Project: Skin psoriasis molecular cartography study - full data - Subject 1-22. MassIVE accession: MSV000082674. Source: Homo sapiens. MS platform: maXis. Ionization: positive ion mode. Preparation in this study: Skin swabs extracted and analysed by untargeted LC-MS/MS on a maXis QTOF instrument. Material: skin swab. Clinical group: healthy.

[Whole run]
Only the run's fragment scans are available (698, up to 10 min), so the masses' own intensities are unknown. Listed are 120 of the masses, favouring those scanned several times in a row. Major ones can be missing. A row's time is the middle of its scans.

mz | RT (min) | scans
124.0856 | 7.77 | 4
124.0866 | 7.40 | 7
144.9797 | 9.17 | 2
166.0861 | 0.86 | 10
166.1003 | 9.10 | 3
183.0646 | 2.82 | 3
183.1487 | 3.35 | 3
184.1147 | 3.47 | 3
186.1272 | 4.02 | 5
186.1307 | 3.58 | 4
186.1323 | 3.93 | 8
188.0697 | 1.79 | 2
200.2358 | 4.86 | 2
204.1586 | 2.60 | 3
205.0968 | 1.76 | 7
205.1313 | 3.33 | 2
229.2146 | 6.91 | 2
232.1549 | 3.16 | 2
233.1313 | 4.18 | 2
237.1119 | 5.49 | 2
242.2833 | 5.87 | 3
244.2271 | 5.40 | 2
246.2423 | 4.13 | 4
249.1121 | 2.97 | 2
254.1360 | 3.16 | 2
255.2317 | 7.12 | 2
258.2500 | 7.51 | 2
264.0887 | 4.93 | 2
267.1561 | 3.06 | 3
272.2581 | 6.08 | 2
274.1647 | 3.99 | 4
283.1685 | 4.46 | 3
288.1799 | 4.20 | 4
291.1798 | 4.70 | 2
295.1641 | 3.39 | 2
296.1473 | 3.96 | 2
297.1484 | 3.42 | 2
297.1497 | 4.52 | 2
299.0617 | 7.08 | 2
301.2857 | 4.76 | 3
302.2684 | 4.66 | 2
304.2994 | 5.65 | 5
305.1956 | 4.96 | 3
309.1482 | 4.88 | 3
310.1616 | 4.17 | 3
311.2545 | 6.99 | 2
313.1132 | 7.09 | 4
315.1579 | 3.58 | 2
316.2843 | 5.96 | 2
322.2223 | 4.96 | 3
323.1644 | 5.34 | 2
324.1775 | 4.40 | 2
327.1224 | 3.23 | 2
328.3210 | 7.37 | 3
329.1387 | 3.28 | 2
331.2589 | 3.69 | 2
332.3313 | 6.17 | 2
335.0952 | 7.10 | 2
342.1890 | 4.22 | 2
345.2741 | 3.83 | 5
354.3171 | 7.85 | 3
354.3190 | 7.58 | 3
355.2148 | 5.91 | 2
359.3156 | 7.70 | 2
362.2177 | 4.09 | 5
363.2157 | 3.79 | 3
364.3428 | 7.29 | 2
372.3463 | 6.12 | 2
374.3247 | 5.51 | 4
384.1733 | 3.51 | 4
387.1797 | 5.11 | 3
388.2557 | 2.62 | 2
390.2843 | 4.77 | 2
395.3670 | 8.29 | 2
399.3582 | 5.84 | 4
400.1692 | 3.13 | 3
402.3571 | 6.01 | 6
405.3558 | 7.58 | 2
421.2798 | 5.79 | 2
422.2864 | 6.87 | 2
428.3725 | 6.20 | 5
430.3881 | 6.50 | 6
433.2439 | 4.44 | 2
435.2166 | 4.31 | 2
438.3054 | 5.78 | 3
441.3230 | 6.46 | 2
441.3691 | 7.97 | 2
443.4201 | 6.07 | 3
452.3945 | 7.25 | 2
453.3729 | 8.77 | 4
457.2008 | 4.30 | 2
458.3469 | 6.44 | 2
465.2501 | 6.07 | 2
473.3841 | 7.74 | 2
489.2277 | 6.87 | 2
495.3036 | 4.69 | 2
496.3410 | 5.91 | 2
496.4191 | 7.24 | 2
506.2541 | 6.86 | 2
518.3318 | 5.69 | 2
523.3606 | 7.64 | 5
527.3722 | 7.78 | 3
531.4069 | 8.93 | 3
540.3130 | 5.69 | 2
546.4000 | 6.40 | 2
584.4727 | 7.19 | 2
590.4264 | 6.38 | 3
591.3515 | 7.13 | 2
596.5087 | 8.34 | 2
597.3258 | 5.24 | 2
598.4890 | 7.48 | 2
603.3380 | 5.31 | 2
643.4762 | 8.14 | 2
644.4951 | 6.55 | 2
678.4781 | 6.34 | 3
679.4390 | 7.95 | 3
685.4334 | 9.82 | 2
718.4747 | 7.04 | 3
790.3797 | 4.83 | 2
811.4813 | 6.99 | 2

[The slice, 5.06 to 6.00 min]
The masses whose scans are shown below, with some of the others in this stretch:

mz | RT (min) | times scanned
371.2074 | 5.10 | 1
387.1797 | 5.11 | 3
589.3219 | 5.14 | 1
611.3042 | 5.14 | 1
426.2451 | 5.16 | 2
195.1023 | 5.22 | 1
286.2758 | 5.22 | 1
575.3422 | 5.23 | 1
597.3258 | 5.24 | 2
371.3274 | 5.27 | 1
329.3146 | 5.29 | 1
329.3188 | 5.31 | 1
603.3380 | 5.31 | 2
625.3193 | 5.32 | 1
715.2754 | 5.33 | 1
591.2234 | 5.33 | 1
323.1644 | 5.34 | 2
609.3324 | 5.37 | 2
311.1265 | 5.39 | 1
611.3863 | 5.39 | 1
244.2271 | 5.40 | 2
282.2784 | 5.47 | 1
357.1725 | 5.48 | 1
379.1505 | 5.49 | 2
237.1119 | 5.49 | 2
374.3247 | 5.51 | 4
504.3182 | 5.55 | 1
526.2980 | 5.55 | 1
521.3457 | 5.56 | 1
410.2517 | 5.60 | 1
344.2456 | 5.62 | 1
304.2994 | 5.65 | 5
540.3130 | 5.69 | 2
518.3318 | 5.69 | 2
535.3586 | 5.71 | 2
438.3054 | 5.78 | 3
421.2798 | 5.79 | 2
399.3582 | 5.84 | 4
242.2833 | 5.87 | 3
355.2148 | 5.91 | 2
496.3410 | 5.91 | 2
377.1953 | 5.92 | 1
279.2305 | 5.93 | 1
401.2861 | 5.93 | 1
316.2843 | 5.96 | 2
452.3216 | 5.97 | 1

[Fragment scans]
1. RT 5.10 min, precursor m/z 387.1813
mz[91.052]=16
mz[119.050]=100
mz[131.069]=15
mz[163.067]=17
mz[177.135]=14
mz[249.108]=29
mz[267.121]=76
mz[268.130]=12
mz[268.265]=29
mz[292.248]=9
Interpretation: Ion formula probably C22H27O6+. A better scan would help confirm this.

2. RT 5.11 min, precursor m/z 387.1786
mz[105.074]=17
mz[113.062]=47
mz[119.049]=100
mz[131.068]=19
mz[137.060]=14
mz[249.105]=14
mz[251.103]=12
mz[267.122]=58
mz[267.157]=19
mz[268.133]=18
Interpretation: Ion formula probably C22H27O6+. A better scan would help confirm this.

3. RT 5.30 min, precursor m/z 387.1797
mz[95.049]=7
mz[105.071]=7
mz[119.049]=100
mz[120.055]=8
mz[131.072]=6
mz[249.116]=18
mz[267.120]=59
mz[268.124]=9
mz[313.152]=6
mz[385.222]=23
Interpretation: Ion formula probably C22H27O6+. A better scan would help confirm this.
Peak assignments:
- 95.049 = C6H7O+
- 105.071 = C8H9+
- 119.049 = C8H7O+
Structure candidates for C22H26O6 [M+H]+, most likely first:
- Cc1ccc(C2OCC(C(O)C(O)C3COC(c4ccc(C)cc4)O3)O2)cc1 (7%)
- O=C(Cc1ccccc1)c1ccc2c(c1)OCCOCCOCCOCCO2 (3%)
- other (90%)

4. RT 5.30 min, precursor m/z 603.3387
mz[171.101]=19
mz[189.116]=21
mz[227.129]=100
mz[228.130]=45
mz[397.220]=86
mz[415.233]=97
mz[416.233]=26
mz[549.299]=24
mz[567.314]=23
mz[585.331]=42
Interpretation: Ion formula probably C30H51O12+.
Peak assignments:
- 171.101 = C9H15O3+
- 227.129 = C12H19O4+
- 397.220 = C21H33O7+
- 415.233 = C21H35O8+
- 567.314 = C30H47O10+ (loss of 2 H2O)
- 585.331 = C30H49O11+ (loss of H2O)

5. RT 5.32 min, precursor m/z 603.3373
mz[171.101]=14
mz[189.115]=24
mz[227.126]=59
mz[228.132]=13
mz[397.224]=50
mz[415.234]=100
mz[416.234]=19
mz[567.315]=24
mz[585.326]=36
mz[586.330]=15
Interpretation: Ion formula probably C30H51O12+.
Peak assignments:
- 171.101 = C9H15O3+
- 227.126 = C12H19O4+
- 397.224 = C21H33O7+
- 415.234 = C21H35O8+
- 567.315 = C30H47O10+ (loss of 2 H2O)
- 585.326 = C30H49O11+ (loss of H2O)

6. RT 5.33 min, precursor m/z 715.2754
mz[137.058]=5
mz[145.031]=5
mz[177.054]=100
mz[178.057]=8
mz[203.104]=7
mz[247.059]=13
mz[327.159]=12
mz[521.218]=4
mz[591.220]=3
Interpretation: [M+H]+ of C40H42O12, probably COc1cc(C=CC(=O)OCC(Cc2ccc(O)c(OC)c2)C(COC(=O)C=Cc2ccc(O)c(OC)c2)Cc2ccc(O)c(OC)c2)ccc1O.
Peak assignments:
- 137.058 = C8H9O2+
- 177.054 = C10H9O3+ feruloyl acylium
- 247.059 = C13H11O5+
- 327.159 = C20H23O4+
- 521.218 = C30H33O8+
Structure candidates for C40H42O12 [M+H]+, most likely first:
- COc1cc(C=CC(=O)OCC(Cc2ccc(O)c(OC)c2)C(COC(=O)C=Cc2ccc(O)c(OC)c2)Cc2ccc(O)c(OC)c2)ccc1O (73%)
- COc1ccc(C=CC(=O)OCC(Cc2ccc(O)c(OC)c2)C(COC(=O)C=Cc2ccc(O)c(OC)c2)Cc2ccc(O)c(OC)c2)cc1O (4%)
- other (23%)

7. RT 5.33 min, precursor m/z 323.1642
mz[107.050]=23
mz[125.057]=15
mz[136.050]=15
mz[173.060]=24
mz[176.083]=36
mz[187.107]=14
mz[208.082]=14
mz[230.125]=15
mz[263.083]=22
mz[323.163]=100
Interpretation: Ion formula probably C21H23O3+. A better scan would help confirm this.

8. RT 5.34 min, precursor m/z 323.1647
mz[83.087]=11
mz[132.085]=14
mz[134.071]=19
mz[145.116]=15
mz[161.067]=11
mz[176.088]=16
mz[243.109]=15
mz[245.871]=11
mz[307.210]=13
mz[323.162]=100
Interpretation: Ion formula C21H23O3+; adduct and structure open. A better scan would help confirm this.

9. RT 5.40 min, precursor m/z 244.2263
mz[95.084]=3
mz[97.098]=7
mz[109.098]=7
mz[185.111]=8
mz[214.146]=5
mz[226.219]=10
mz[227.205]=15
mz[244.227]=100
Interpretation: Ion formula C14H30NO2+; adduct and structure open. A better scan would help confirm this.

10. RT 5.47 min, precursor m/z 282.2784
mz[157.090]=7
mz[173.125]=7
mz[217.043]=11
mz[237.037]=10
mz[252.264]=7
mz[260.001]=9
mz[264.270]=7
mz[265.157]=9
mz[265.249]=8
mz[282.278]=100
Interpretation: Ion formula probably C18H36NO+.

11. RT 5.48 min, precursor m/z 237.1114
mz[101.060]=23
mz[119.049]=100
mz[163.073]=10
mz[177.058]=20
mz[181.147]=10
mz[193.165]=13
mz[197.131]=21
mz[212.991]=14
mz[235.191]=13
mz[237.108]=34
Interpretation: Ion formula probably C13H17O4+.
Peak assignments:
- 101.060 = C5H9O2+
- 119.049 = C8H7O+
Structure candidates for C13H16O4 [M+H]+, most likely first:
- 3-acetyloxypropyl 4-methylbenzoate, CC(=O)OCCCOC(=O)c1ccc(C)cc1 (11%)
- other (89%)

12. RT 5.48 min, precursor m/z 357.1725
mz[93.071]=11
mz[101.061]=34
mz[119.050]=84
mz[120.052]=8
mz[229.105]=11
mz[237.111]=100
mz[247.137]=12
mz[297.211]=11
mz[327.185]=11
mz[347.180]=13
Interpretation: Ion formula probably C21H25O5+. A better scan would help confirm this.
Peak assignments:
- 101.061 = C5H9O2+
- 119.050 = C8H7O+
- 237.111 = C13H17O4+

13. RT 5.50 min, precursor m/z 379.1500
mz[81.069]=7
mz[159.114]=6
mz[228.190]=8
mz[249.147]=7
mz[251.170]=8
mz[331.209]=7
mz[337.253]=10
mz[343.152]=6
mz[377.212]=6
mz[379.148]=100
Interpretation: Ion formula probably C21H24NaO5+. This ion alone may not settle the call.

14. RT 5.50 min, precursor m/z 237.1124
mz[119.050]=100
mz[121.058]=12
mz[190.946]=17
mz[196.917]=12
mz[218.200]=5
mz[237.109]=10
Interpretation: Likely formula C13H16O4 ([M+H]+, ion C13H17O4+).
Peak assignments:
- 119.050 = C8H7O+
Structure candidates for C13H16O4 [M+H]+, most likely first:
- [(2R,3R)-3-hydroxyoxolan-2-yl]methyl 4-methylbenzoate, Cc1ccc(C(=O)OCC2OCCC2O)cc1 (11%)
- (1-ethoxy-1-oxopropan-2-yl) 4-methylbenzoate, CCOC(=O)C(C)OC(=O)c1ccc(C)cc1 (3%)
- other (86%)

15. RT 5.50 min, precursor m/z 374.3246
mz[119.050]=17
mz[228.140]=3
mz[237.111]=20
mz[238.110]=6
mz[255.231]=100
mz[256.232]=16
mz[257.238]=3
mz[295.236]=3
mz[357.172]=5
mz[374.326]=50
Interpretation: Ion formula probably C21H44NO4+. A better scan would help confirm this.
Peak assignments:
- 119.050 = C8H7O+
- 255.231 = C16H31O2+
- 374.326 = C21H44NO4+ (precursor)

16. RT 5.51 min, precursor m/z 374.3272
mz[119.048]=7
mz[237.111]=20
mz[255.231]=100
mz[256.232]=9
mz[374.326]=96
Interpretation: Ion formula probably C21H44NO4+. A better scan would help confirm this.
Peak assignments:
- 255.231 = C16H31O2+
- 374.326 = C21H44NO4+ (precursor)

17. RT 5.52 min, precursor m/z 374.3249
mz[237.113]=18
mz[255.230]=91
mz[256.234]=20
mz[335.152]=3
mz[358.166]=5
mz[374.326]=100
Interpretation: Ion formula probably C21H44NO4+. A better scan would help confirm this.
Peak assignments:
- 255.230 = C16H31O2+
- 374.326 = C21H44NO4+ (precursor)

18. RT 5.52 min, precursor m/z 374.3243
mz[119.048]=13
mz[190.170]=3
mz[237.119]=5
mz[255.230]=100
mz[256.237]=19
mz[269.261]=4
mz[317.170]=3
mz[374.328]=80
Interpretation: Tentatively bis(2-hydroxyethyl)-methyl-(2-tetradecanoyloxyethyl)azanium, CCCCCCCCCCCCCC(=O)OCC[N+](C)(CCO)CCO or a related isomer (C21H44NO4, [M]+).
Peak assignments:
- 119.048 = C8H7O+
- 255.230 = C16H31O2+
- 374.328 = C21H44NO4+ (precursor)

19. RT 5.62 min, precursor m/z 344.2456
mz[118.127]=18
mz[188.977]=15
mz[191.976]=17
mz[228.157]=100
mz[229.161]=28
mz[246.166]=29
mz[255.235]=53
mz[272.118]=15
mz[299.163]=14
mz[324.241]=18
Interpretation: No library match. Formula: undetermined. Precursor loses HF to 324.241.

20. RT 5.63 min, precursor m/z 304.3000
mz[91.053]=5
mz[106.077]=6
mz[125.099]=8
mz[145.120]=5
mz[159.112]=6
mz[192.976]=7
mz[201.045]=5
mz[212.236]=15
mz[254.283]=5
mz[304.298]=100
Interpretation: Ion formula C21H38N+; adduct and structure open.

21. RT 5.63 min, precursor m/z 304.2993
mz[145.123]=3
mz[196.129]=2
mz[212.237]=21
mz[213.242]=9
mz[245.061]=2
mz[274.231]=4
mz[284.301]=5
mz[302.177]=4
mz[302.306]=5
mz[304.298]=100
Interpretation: Ion formula C21H38N+; adduct and structure open.

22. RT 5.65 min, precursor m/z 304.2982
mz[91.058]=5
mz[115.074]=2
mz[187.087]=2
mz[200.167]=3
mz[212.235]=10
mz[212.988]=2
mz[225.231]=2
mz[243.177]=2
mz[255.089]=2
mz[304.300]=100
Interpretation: Ion formula C21H38N+; adduct and structure open.

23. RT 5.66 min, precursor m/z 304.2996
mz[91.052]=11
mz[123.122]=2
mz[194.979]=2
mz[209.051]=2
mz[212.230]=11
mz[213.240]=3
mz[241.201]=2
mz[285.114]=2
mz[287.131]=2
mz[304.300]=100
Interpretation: Ion formula C21H38N+; adduct and structure open. A better scan would help confirm this.

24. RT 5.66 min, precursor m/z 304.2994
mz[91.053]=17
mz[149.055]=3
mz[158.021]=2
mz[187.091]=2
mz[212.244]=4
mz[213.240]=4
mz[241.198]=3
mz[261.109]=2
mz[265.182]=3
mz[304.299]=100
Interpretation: Ion formula probably C21H38N+.

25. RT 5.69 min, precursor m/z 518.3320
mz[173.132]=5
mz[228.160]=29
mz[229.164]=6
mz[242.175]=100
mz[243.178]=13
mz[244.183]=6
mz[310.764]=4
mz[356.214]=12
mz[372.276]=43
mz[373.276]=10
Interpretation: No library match. Formula: undetermined. Precursor loses C6H10O4 to 372.276. Fragments with one fitting formula: 173.132 C13H17+.

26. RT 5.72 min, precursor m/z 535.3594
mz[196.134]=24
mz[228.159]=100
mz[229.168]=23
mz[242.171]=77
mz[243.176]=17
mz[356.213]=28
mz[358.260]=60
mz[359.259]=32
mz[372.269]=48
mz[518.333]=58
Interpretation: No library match. Tentative formulas, best first: C30H51N2O4S+, score 0.08. Precursor loses NH3 to 518.333.

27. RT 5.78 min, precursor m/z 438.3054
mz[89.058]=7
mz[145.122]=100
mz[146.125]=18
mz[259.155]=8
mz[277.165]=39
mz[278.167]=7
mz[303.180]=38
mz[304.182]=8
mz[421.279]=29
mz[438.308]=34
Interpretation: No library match. Formula: undetermined. Precursor loses NH3 to 421.279. Fragments with one fitting formula: 89.058 C4H9O2+.

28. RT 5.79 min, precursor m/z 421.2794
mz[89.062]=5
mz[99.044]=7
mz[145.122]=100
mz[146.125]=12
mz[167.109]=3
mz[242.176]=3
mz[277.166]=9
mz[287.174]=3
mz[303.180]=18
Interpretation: Ion formula probably C21H41O8+.
Peak assignments:
- 99.044 = C5H7O2+
- 145.122 = C8H17O2+
- 277.166 = C13H25O6+
- 303.180 = C15H27O6+
Structure candidates for C21H40O8 [M+H]+, most likely first:
- bis[2-(2-butoxyethoxy)ethyl] 2,2-dimethylpropanedioate, CCCCOCCOCCOC(=O)C(C)(C)C(=O)OCCOCCOCCCC (10%)
- bis[2-(2-butoxyethoxy)ethyl] 2-ethylpropanedioate, CCCCOCCOCCOC(=O)C(CC)C(=O)OCCOCCOCCCC (9%)
- bis[2-(2-butoxyethoxy)ethyl] pentanedioate, CCCCOCCOCCOC(=O)CCCC(=O)OCCOCCOCCCC (6%)
- bis[2-(2-butoxyethoxy)ethyl] 2-methylbutanedioate, CCCCOCCOCCOC(=O)CC(C)C(=O)OCCOCCOCCCC (4%)
- other (71%)

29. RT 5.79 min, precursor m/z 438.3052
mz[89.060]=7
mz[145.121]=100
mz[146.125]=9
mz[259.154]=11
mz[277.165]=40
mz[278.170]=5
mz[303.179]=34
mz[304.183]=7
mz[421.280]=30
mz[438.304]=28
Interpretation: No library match. Formula: undetermined. Precursor loses NH3 to 421.280. Fragments with one fitting formula: 89.060 C4H9O2+.

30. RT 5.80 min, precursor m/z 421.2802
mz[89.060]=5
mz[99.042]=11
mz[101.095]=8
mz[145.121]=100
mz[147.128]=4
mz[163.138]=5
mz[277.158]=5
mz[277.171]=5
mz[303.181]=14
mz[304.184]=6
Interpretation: Ion formula probably C21H41O8+.
Peak assignments:
- 89.060 = C4H9O2+
- 101.095 = C6H13O+
- 145.121 = C8H17O2+
- 303.181 = C15H27O6+
Structure candidates for C21H40O8 [M+H]+, most likely first:
- bis[2-(2-butoxyethoxy)ethyl] 2,2-dimethylpropanedioate, CCCCOCCOCCOC(=O)C(C)(C)C(=O)OCCOCCOCCCC (10%)
- bis[2-(2-butoxyethoxy)ethyl] 2-ethylpropanedioate, CCCCOCCOCCOC(=O)C(CC)C(=O)OCCOCCOCCCC (9%)
- bis[2-(2-butoxyethoxy)ethyl] pentanedioate, CCCCOCCOCCOC(=O)CCCC(=O)OCCOCCOCCCC (6%)
- bis[2-(2-butoxyethoxy)ethyl] 2-methylbutanedioate, CCCCOCCOCCOC(=O)CC(C)C(=O)OCCOCCOCCCC (4%)
- other (71%)

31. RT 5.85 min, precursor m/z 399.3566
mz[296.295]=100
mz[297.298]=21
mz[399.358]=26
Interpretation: Likely pendecamaine, CCCCCCCCCCCCCCCC(=O)NCCC[N+](C)(C)CC(=O)[O-] or a close isomer (C23H46N2O3, [M+H]+). A better scan would help confirm this.
Peak assignments:
- 296.295 = C19H38NO+
- 399.358 = C23H47N2O3+ (precursor)

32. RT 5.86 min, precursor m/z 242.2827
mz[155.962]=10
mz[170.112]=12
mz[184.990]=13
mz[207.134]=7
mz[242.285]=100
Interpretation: Ion formula probably C16H36N+.

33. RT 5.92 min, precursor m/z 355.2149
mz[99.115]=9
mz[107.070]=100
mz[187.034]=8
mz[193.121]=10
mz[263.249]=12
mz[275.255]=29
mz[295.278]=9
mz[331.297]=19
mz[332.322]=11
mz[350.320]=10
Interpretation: Likely 2-(2-dodecoxyethoxy)ethyl hydrogen sulfate, CCCCCCCCCCCCOCCOCCOS(=O)(=O)O or a close isomer (C16H34O6S, [M+H]+). Likely class: Organic sulfuric acids and derivatives. A better scan would help confirm this.
Peak assignments:
- 107.070 = C4H11O3+

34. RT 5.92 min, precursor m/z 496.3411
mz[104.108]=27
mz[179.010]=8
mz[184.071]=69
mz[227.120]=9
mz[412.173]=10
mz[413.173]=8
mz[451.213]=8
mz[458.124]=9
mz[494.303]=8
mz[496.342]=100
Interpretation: Ion formula C24H51NO7P+; adduct and structure open.

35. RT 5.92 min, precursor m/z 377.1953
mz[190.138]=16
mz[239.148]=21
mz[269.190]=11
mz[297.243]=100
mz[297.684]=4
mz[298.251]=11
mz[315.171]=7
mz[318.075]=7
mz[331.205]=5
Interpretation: Comes out with scan 33, and the two masses fit one molecule, C16H34O6S, as [M+H]+ there and [M+Na]+ here. The ion is then C16H34NaO6S+.

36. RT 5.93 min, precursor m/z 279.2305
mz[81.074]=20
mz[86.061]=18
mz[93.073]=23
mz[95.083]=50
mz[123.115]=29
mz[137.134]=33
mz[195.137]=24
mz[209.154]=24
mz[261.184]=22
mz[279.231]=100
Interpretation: Ion formula probably C18H31O2+. Some main peaks are unassigned, so the spectrum may be mixed.

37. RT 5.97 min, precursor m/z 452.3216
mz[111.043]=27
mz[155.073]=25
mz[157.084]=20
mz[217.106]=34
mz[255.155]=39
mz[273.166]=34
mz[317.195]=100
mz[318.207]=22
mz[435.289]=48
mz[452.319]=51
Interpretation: Ion formula probably C22H46NO8+.

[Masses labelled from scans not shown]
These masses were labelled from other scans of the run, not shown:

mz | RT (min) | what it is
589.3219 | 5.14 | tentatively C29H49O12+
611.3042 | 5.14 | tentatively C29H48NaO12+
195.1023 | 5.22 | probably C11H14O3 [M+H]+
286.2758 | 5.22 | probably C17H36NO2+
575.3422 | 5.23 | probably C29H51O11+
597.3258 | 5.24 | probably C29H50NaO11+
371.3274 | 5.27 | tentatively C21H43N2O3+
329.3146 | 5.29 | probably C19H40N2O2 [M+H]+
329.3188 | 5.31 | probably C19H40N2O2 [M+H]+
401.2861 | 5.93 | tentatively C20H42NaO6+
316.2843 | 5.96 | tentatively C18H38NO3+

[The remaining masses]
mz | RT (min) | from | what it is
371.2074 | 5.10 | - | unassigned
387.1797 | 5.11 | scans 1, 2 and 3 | tentatively C22H27O6+
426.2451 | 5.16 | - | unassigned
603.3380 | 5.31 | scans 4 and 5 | tentatively C30H51O12+
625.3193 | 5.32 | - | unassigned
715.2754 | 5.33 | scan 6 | likely COc1cc(C=CC(=O)OCC(Cc2ccc(O)c(OC)c2)C(COC(=O)C=Cc2ccc(O)c(OC)c2)Cc2ccc(O)c(OC)c2)ccc1O, C40H42O12 [M+H]+
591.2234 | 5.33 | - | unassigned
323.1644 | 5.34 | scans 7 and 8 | tentatively C21H23O3+
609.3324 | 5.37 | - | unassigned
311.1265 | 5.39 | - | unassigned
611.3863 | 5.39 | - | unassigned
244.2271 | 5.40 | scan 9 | probably C14H30NO2+
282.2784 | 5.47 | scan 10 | tentatively C18H36NO+
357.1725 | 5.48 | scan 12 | tentatively C21H25O5+
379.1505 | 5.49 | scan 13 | tentatively C21H24NaO5+
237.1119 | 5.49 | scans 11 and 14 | probably C13H16O4 [M+H]+
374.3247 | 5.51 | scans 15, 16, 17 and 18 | tentatively bis(2-hydroxyethyl)-methyl-(2-tetradecanoyloxyethyl)azanium or an isomer, C21H44NO4 [M]+, usually a lab contaminant
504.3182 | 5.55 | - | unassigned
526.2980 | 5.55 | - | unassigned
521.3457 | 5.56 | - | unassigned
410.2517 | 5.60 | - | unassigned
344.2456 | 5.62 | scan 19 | unassigned
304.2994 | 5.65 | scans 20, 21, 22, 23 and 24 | probably C21H38N+
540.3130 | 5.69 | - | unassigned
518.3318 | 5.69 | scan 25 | unassigned
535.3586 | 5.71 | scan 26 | unassigned
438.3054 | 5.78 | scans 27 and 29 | unassigned
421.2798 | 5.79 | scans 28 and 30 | tentatively C21H41O8+
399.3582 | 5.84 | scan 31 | likely pendecamaine or an isomer, C23H46N2O3 [M+H]+, usually a lab contaminant
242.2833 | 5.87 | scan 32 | tentatively C16H36N+
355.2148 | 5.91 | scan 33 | likely 2-(2-dodecoxyethoxy)ethyl hydrogen sulfate or an isomer, C16H34O6S [M+H]+, usually a lab contaminant
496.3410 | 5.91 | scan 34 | probably C24H51NO7P+
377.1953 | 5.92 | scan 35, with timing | probably [M+Na]+ of the molecule that gives 355.2148 (likely 2-(2-dodecoxyethoxy)ethyl hydrogen sulfate or an isomer), usually a lab contaminant
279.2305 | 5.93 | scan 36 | tentatively C18H31O2+ (the spectrum may be mixed)
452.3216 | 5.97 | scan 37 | tentatively C22H46NO8+

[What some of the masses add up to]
- At 5.91 min, 2 masses probably come from one molecule, likely 2-(2-dodecoxyethoxy)ethyl hydrogen sulfate or an isomer (C16H34O6S), usually a lab contaminant: 355.2148 [M+H]+ and 377.1953 [M+Na]+.